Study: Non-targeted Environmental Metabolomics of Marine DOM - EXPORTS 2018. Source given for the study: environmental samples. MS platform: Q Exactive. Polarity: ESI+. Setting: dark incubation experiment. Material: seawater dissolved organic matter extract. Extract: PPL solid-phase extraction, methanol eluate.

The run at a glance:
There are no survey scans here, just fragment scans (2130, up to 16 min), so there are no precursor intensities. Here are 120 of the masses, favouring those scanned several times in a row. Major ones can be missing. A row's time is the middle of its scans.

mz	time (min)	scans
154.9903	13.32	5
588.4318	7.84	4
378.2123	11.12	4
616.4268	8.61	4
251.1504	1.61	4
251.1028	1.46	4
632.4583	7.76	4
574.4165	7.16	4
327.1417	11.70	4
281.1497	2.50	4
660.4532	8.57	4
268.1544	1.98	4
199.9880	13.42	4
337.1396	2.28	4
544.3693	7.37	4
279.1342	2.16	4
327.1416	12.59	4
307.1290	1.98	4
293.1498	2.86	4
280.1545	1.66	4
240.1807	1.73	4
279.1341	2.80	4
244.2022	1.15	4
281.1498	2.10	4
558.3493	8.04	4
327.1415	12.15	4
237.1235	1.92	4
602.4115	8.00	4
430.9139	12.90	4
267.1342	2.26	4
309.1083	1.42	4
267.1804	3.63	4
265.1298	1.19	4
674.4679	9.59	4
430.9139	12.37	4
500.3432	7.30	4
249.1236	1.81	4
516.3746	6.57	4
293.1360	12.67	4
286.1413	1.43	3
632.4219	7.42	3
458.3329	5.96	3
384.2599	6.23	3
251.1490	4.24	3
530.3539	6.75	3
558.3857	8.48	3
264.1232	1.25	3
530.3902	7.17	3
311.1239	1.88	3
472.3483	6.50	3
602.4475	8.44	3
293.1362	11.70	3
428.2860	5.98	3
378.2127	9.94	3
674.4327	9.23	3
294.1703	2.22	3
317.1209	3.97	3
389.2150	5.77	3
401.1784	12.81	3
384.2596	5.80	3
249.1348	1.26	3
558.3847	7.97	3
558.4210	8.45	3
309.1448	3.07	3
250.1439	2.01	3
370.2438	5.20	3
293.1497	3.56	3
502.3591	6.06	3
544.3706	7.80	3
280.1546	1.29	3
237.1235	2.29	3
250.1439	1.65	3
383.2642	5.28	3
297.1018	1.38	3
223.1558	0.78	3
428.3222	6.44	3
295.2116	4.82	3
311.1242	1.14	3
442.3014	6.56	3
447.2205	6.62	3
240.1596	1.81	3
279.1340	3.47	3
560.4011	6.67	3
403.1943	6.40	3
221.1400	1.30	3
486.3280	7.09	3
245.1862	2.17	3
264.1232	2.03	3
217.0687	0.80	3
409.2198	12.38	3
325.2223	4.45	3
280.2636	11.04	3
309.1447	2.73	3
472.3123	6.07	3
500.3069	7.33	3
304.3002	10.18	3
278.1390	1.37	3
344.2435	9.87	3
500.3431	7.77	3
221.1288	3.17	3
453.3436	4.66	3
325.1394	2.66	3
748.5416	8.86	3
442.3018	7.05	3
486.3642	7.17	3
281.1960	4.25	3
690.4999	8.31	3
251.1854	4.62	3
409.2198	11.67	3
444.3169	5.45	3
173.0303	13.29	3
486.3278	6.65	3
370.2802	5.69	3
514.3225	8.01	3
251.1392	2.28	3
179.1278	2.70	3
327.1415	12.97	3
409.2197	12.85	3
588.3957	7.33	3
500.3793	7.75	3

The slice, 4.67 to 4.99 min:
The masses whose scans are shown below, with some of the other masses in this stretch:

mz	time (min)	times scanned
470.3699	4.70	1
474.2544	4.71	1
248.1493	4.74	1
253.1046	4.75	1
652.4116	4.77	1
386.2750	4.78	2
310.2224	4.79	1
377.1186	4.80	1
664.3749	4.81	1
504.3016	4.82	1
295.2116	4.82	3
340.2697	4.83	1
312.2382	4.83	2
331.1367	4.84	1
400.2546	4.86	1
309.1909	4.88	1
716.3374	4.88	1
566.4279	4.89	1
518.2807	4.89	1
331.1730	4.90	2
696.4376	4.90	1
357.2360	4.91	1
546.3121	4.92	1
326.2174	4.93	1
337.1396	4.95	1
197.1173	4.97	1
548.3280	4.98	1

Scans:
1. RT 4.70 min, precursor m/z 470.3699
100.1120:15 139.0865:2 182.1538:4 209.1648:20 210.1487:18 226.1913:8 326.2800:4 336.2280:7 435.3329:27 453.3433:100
Tentatively O=C1CCCCC(=O)NCCCCCCNC(=O)CCCCC(=O)NCCCCCCN1 (C24H44N4O4, [M+NH4]+).
Possible structures for C24H44N4O4 [M+NH4]+ (probability): O=C1CCCCC(=O)NCCCCCCNC(=O)CCCCC(=O)NCCCCCCN1 (0.68); none of these (0.32)
Fragment ions: 100.1120: C6H14N+; 182.1538: C11H20NO+; 209.1648: C12H21N2O+; 210.1487: C12H20NO2+; 226.1913: C12H24N3O+; 435.3329: C24H43N4O3+; 453.3433: C24H45N4O4+

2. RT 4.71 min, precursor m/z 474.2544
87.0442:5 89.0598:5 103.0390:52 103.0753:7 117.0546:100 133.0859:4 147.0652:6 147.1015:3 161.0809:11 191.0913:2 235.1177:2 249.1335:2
Likely COC(=O)COCCOCCOCCOCCOCCOCCOCCOCC(=O)O (C19H36O12, [M+NH4]+).
Possible structures for C19H36O12 [M+NH4]+ (probability): COC(=O)COCCOCCOCCOCCOCCOCCOCCOCC(=O)O (0.72); none of these (0.28)
Fragment ions: 87.0442: C4H7O2+; 89.0598: C4H9O2+; 103.0390: C4H7O3+; 103.0753: C5H11O2+; 117.0546: C5H9O3+; 133.0859: C6H13O3+; 147.0652: C6H11O4+; 161.0809: C7H13O4+

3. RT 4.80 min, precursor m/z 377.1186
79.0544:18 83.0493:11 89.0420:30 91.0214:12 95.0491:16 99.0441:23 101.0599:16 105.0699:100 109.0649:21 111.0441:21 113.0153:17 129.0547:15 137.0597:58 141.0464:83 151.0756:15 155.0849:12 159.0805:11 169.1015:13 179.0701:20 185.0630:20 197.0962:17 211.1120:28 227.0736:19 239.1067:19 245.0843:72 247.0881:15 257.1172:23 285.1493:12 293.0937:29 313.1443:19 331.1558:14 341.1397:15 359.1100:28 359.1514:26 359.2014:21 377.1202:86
Low-mass fragments fit 169.1015 C13H13+, 151.0756 C9H11O2+, 137.0597 C8H9O2+, 129.0547 C6H9O3+, 111.0441 C6H7O2+, 109.0649 C7H9O+, 105.0699 C8H9+, 101.0599 C5H9O2+, 99.0441 C5H7O2+, 95.0491 C6H7O+, 83.0493 C5H7O+, 79.0544 C6H7+.

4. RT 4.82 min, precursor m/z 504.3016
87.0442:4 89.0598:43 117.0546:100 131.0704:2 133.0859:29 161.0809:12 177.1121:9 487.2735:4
Likely COC(=O)COCCOCCOCCOCCOCCOCCOCCOCCOCCO (C21H42O12, [M+NH4]+). Likely class: Carboxylic acids and derivatives.
Possible structures for C21H42O12 [M+NH4]+ (probability): COC(=O)COCCOCCOCCOCCOCCOCCOCCOCCOCCO (0.78); none of these (0.22)
Fragment ions: 87.0442: C4H7O2+; 89.0598: C4H9O2+; 117.0546: C5H9O3+; 133.0859: C6H13O3+; 161.0809: C7H13O4+; 177.1121: C8H17O4+

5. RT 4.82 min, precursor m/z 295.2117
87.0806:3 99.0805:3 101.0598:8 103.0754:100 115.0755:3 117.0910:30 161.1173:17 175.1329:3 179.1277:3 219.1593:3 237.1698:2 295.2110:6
The ion is C14H31O6+. Likely class: Organooxygen compounds.
Fragment ions: 101.0598: C5H9O2+; 103.0754: C5H11O2+; 117.0910: C6H13O2+; 161.1173: C8H17O3+; 295.2110: C14H31O6+ precursor

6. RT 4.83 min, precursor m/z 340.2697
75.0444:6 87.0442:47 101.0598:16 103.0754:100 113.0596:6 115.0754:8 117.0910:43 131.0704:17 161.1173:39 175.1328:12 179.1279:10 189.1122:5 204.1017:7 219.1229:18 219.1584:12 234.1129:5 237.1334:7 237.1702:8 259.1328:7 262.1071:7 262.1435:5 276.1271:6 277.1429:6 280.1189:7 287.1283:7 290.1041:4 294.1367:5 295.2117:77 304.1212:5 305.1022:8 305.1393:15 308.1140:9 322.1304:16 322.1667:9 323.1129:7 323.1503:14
Ion formula probably C16H38NO6+.
Fragment ions: 75.0444: C3H7O2+; 87.0442: C4H7O2+; 101.0598: C5H9O2+; 103.0754: C5H11O2+; 113.0596: C6H9O2+; 115.0754: C6H11O2+; 117.0910: C6H13O2+; 131.0704: C6H11O3+; 161.1173: C8H17O3+; 175.1328: C9H19O3+; 179.1279: C8H19O4+; 237.1702: C11H25O5+; 295.2117: C14H31O6+

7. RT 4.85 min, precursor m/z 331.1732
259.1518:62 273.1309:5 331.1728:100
Ion C14H28NaO7+, likely [M+Na]+ of C14H28O7; structure open. This ion alone may not settle the call.
Fragment ions: 259.1518: C11H24NaO5+; 273.1309: C11H22NaO6+; 331.1728: C14H28NaO7+ precursor

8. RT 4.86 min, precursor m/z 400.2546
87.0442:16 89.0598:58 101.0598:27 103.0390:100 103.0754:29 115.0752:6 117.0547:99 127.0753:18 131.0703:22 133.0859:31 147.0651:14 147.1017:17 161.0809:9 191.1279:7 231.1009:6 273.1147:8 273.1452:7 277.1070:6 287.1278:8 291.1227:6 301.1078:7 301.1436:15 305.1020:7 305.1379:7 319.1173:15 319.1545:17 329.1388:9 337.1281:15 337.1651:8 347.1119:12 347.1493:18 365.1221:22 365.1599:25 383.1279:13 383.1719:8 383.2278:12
Ion formula probably C17H38NO9+.
Fragment ions: 87.0442: C4H7O2+; 89.0598: C4H9O2+; 101.0598: C5H9O2+; 103.0390: C4H7O3+; 103.0754: C5H11O2+; 115.0752: C6H11O2+; 117.0547: C5H9O3+; 127.0753: C7H11O2+; 131.0703: C6H11O3+; 133.0859: C6H13O3+; 147.0651: C6H11O4+; 147.1017: C7H15O3+; 161.0809: C7H13O4+; 191.1279: C9H19O4+; 383.2278: C17H35O9+

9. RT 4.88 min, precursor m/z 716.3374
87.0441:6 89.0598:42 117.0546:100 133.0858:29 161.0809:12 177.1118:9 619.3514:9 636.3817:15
Precursor loses SO3 to 636.3817. Low-mass fragments fit 161.0809 C7H13O4+, 133.0858 C6H13O3+, 117.0546 C5H9O3+, 89.0598 C4H9O2+, 87.0441 C4H7O2+. Commonly read as 133.0858 (polyethylene glycol unit), 89.0598 (polyethylene glycol unit), though other structures fit.

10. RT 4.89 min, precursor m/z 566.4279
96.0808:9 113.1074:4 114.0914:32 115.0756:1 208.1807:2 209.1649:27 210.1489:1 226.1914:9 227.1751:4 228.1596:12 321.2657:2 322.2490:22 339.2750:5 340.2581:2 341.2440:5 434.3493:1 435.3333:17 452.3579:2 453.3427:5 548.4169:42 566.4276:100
Tentatively O=C1CCCCCNC(=O)CCCCCNC(=O)CCCCCNC(=O)CCCCCNC(=O)CCCCCN1 (C30H55N5O5, [M+H]+).
Possible structures for C30H55N5O5 [M+H]+ (probability): O=C1CCCCCNC(=O)CCCCCNC(=O)CCCCCNC(=O)CCCCCNC(=O)CCCCCN1 (0.58); none of these (0.42)
Fragment ions: 96.0808: C6H10N+; 113.1074: C6H13N2+; 114.0914: C6H12NO+; 208.1807: C12H22N3+; 209.1649: C12H21N2O+; 226.1914: C12H24N3O+; 227.1751: C12H23N2O2+; 228.1596: C12H22NO3+; 321.2657: C18H33N4O+; 322.2490: C18H32N3O2+; 339.2750: C18H35N4O2+; 341.2440: C18H33N2O4+; 435.3333: C24H43N4O3+; 453.3427: C24H45N4O4+; 548.4169: C30H54N5O4+; 566.4276: C30H56N5O5+ precursor

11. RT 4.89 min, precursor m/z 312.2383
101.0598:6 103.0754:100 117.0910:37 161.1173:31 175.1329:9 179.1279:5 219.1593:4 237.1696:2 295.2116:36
Ion C14H34NO6+, likely [M+NH4]+ of C14H30O6; structure open.
Possible structures for C14H30O6 [M+NH4]+ (probability): OCCCOCCCOCCCOCCOCCCO (in silico) (0.10); OCCCOCCCOCCCOCCCOCCO (in silico) (0.03); none of these (0.87)
Fragment ions: 101.0598: C5H9O2+; 103.0754: C5H11O2+; 117.0910: C6H13O2+; 161.1173: C8H17O3+; 179.1279: C8H19O4+; 219.1593: C11H23O4+; 295.2116: C14H31O6+

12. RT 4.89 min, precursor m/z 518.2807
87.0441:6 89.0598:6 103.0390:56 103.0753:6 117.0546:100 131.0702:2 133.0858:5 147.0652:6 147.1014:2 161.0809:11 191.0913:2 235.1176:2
Tentatively COC(=O)COCCOCCOCCOCCOCCOCCOCCOCCOCC(=O)O (C21H40O13, [M+NH4]+). Likely class: Carboxylic acids and derivatives.
Possible structures for C21H40O13 [M+NH4]+ (probability): COC(=O)COCCOCCOCCOCCOCCOCCOCCOCCOCC(=O)O (0.67); none of these (0.33)
Fragment ions: 87.0441: C4H7O2+; 89.0598: C4H9O2+; 103.0390: C4H7O3+; 103.0753: C5H11O2+; 117.0546: C5H9O3+; 133.0858: C6H13O3+; 147.0652: C6H11O4+; 161.0809: C7H13O4+

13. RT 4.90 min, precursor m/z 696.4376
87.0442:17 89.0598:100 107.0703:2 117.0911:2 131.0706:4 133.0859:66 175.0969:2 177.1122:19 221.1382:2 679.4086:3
Likely HO-PEG15-OH, OCCOCCOCCOCCOCCOCCOCCOCCOCCOCCOCCOCCOCCOCCOCCO (C30H62O16, [M+NH4]+). Likely class: Organooxygen compounds.
Possible structures for C30H62O16 [M+NH4]+ (probability): HO-PEG15-OH, OCCOCCOCCOCCOCCOCCOCCOCCOCCOCCOCCOCCOCCOCCOCCO (0.89); none of these (0.11)
Fragment ions: 87.0442: C4H7O2+; 89.0598: C4H9O2+; 131.0706: C6H11O3+; 133.0859: C6H13O3+; 177.1122: C8H17O4+

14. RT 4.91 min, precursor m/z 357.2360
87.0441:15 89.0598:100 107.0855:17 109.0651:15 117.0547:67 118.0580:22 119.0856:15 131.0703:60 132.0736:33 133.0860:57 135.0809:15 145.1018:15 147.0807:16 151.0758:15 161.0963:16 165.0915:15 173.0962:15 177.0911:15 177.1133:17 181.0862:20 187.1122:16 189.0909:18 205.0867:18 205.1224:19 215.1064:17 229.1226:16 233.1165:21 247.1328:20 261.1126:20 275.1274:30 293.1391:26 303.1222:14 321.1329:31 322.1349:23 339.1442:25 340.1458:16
Low-mass fragments fit 151.0758 C9H11O2+, 145.1018 C11H13+, 135.0809 C9H11O+, 133.0860 C6H13O3+, 131.0703 C6H11O3+, 119.0856 C9H11+, 117.0547 C5H9O3+, 109.0651 C7H9O+, 107.0855 C8H11+, 89.0598 C4H9O2+, 87.0441 C4H7O2+. Commonly read as 133.0860 (polyethylene glycol unit), 89.0598 (polyethylene glycol unit), though other structures fit.

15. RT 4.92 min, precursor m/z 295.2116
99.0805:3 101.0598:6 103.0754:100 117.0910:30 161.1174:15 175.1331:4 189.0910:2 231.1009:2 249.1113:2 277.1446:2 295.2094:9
Elutes with scan 11, and together they fit one molecule, C14H30O6, as [M+NH4]+ there and [M+H]+ here. The ion is then C14H31O6+.
Possible structures for C14H30O6 [M+H]+ (probability): CC(O)COC(C)COC(C)COC(C)COCCO (in silico) (0.14); CC(O)COCC(C)OCCOC(C)COCC(C)O (0.03); none of these (0.83)
Fragment ions: 101.0598: C5H9O2+; 103.0754: C5H11O2+; 117.0910: C6H13O2+; 161.1174: C8H17O3+; 295.2094: C14H31O6+ precursor

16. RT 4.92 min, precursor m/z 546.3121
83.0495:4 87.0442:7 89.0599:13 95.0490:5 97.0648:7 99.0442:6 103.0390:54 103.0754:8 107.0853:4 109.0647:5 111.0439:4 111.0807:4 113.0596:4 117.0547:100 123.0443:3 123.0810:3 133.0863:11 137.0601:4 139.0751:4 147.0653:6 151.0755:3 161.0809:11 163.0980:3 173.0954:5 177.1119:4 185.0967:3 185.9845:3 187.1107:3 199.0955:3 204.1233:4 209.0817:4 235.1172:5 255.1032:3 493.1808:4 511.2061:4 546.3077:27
Ion C23H48NO13+, likely [M+NH4]+ of C23H44O13; structure open.
Possible structures for C23H44O13 [M+NH4]+ (probability): COC(=O)CCOCCOCCOCCOCCOCCOCCOCCOCCOCC(=O)OC (0.33); COC(=O)CCOCCOCCOCCOCCOCCOCCOCCOCCOCCC(=O)O (0.09); COC(=O)COCCOCCOCCOCCOCCOCCOCCOCCOCCOC(C)=O (0.05); O=CCOCCOCCOCCOCCOCCOCCOCCOCCOCCOCCC(=O)O (0.03); none of these (0.50)
Fragment ions: 87.0442: C4H7O2+; 89.0599: C4H9O2+; 95.0490: C6H7O+; 97.0648: C6H9O+; 99.0442: C5H7O2+; 103.0390: C4H7O3+; 103.0754: C5H11O2+; 109.0647: C7H9O+; 117.0547: C5H9O3+; 133.0863: C6H13O3+; 139.0751: C8H11O2+; 147.0653: C6H11O4+; 161.0809: C7H13O4+; 173.0954: C12H13O+; 177.1119: C8H17O4+; 235.1172: C10H19O6+; 546.3077: C23H48NO13+ precursor

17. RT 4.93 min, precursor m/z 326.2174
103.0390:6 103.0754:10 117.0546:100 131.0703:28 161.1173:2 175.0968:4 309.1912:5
Appears at about the same time as scan 7, and the two masses fit one molecule, C14H28O7, as [M+Na]+ there and [M+NH4]+ here. That would make the ion C14H32NO7+.
Fragment ions: 103.0390: C4H7O3+; 103.0754: C5H11O2+; 117.0546: C5H9O3+; 131.0703: C6H11O3+; 309.1912: C14H29O7+

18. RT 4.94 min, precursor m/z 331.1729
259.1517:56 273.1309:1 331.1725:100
Ion formula probably C14H28NaO7+.
Fragment ions: 259.1517: C11H24NaO5+; 331.1725: C14H28NaO7+ precursor

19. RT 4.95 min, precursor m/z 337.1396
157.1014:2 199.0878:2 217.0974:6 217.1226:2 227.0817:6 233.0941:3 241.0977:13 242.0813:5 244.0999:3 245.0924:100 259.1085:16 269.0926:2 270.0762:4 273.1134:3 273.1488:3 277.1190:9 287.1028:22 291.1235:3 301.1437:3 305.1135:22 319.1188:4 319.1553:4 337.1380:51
The ion is C16H21N2O6+.
Fragment ions: 217.0974: C12H13N2O2+; 227.0817: C13H11N2O2+; 241.0977: C14H13N2O2+; 242.0813: C14H12NO3+; 245.0924: C13H13N2O3+; 259.1085: C14H15N2O3+; 277.1190: C14H17N2O4+; 287.1028: C15H15N2O4+; 305.1135: C15H17N2O5+; 337.1380: C16H21N2O6+ precursor

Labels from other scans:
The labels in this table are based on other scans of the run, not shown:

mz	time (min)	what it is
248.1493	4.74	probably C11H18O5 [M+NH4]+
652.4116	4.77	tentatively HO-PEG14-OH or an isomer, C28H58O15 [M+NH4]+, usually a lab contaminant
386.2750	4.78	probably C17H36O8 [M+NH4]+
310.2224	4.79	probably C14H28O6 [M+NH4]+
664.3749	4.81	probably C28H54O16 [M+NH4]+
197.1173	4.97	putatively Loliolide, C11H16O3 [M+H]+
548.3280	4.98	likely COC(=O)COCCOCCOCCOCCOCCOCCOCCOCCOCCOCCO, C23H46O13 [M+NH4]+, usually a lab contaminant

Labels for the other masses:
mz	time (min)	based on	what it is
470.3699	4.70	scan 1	tentatively O=C1CCCCC(=O)NCCCCCCNC(=O)CCCCC(=O)NCCCCCCN1, C24H44N4O4 [M+NH4]+, usually a lab contaminant
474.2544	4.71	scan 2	likely COC(=O)COCCOCCOCCOCCOCCOCCOCCOCC(=O)O, C19H36O12 [M+NH4]+, usually a lab contaminant
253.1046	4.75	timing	probably [M+Na]+ of the molecule that gives 248.1493 (C11H18O5)
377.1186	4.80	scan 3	unknown
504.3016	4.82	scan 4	likely COC(=O)COCCOCCOCCOCCOCCOCCOCCOCCOCCO, C21H42O12 [M+NH4]+, usually a lab contaminant
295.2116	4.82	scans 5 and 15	probably C14H30O6 [M+H]+
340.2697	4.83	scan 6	tentatively C16H38NO6+
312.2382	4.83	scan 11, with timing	probably [M+NH4]+ of the molecule that gives 295.2116 (C14H30O6)
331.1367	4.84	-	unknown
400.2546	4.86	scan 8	tentatively C17H38NO9+
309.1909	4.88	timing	probably [M+H]+ of the molecule that gives 326.2174 (C14H28O7), in a PEG-type series, so probably a contaminant
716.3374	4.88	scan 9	unknown
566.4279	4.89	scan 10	tentatively O=C1CCCCCNC(=O)CCCCCNC(=O)CCCCCNC(=O)CCCCCNC(=O)CCCCCN1, C30H55N5O5 [M+H]+, usually a lab contaminant
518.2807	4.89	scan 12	tentatively COC(=O)COCCOCCOCCOCCOCCOCCOCCOCCOCC(=O)O, C21H40O13 [M+NH4]+, usually a lab contaminant
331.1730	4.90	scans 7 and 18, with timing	probably [M+Na]+ of the molecule that gives 326.2174 (C14H28O7), in a PEG-type series, so probably a contaminant
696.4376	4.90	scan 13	likely HO-PEG15-OH, C30H62O16 [M+NH4]+, usually a lab contaminant
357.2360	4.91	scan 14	unknown
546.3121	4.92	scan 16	probably C23H44O13 [M+NH4]+
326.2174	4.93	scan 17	probably C14H28O7 [M+NH4]+, in a PEG-type series, so probably a contaminant
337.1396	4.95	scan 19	C16H21N2O6+

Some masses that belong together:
- At 4.74 min, 2 masses probably come from one molecule, C11H18O5: 248.1493 [M+NH4]+ and 253.1046 [M+Na]+.
- At 4.82 min, 2 masses probably come from one molecule, C14H30O6: 295.2116 [M+H]+ and 312.2382 [M+NH4]+.
- At 4.93 min, 3 masses probably come from one molecule, C14H28O7, in a PEG-type series, so probably a contaminant: 326.2174 [M+NH4]+, 309.1909 [M+H]+ and 331.1730 [M+Na]+.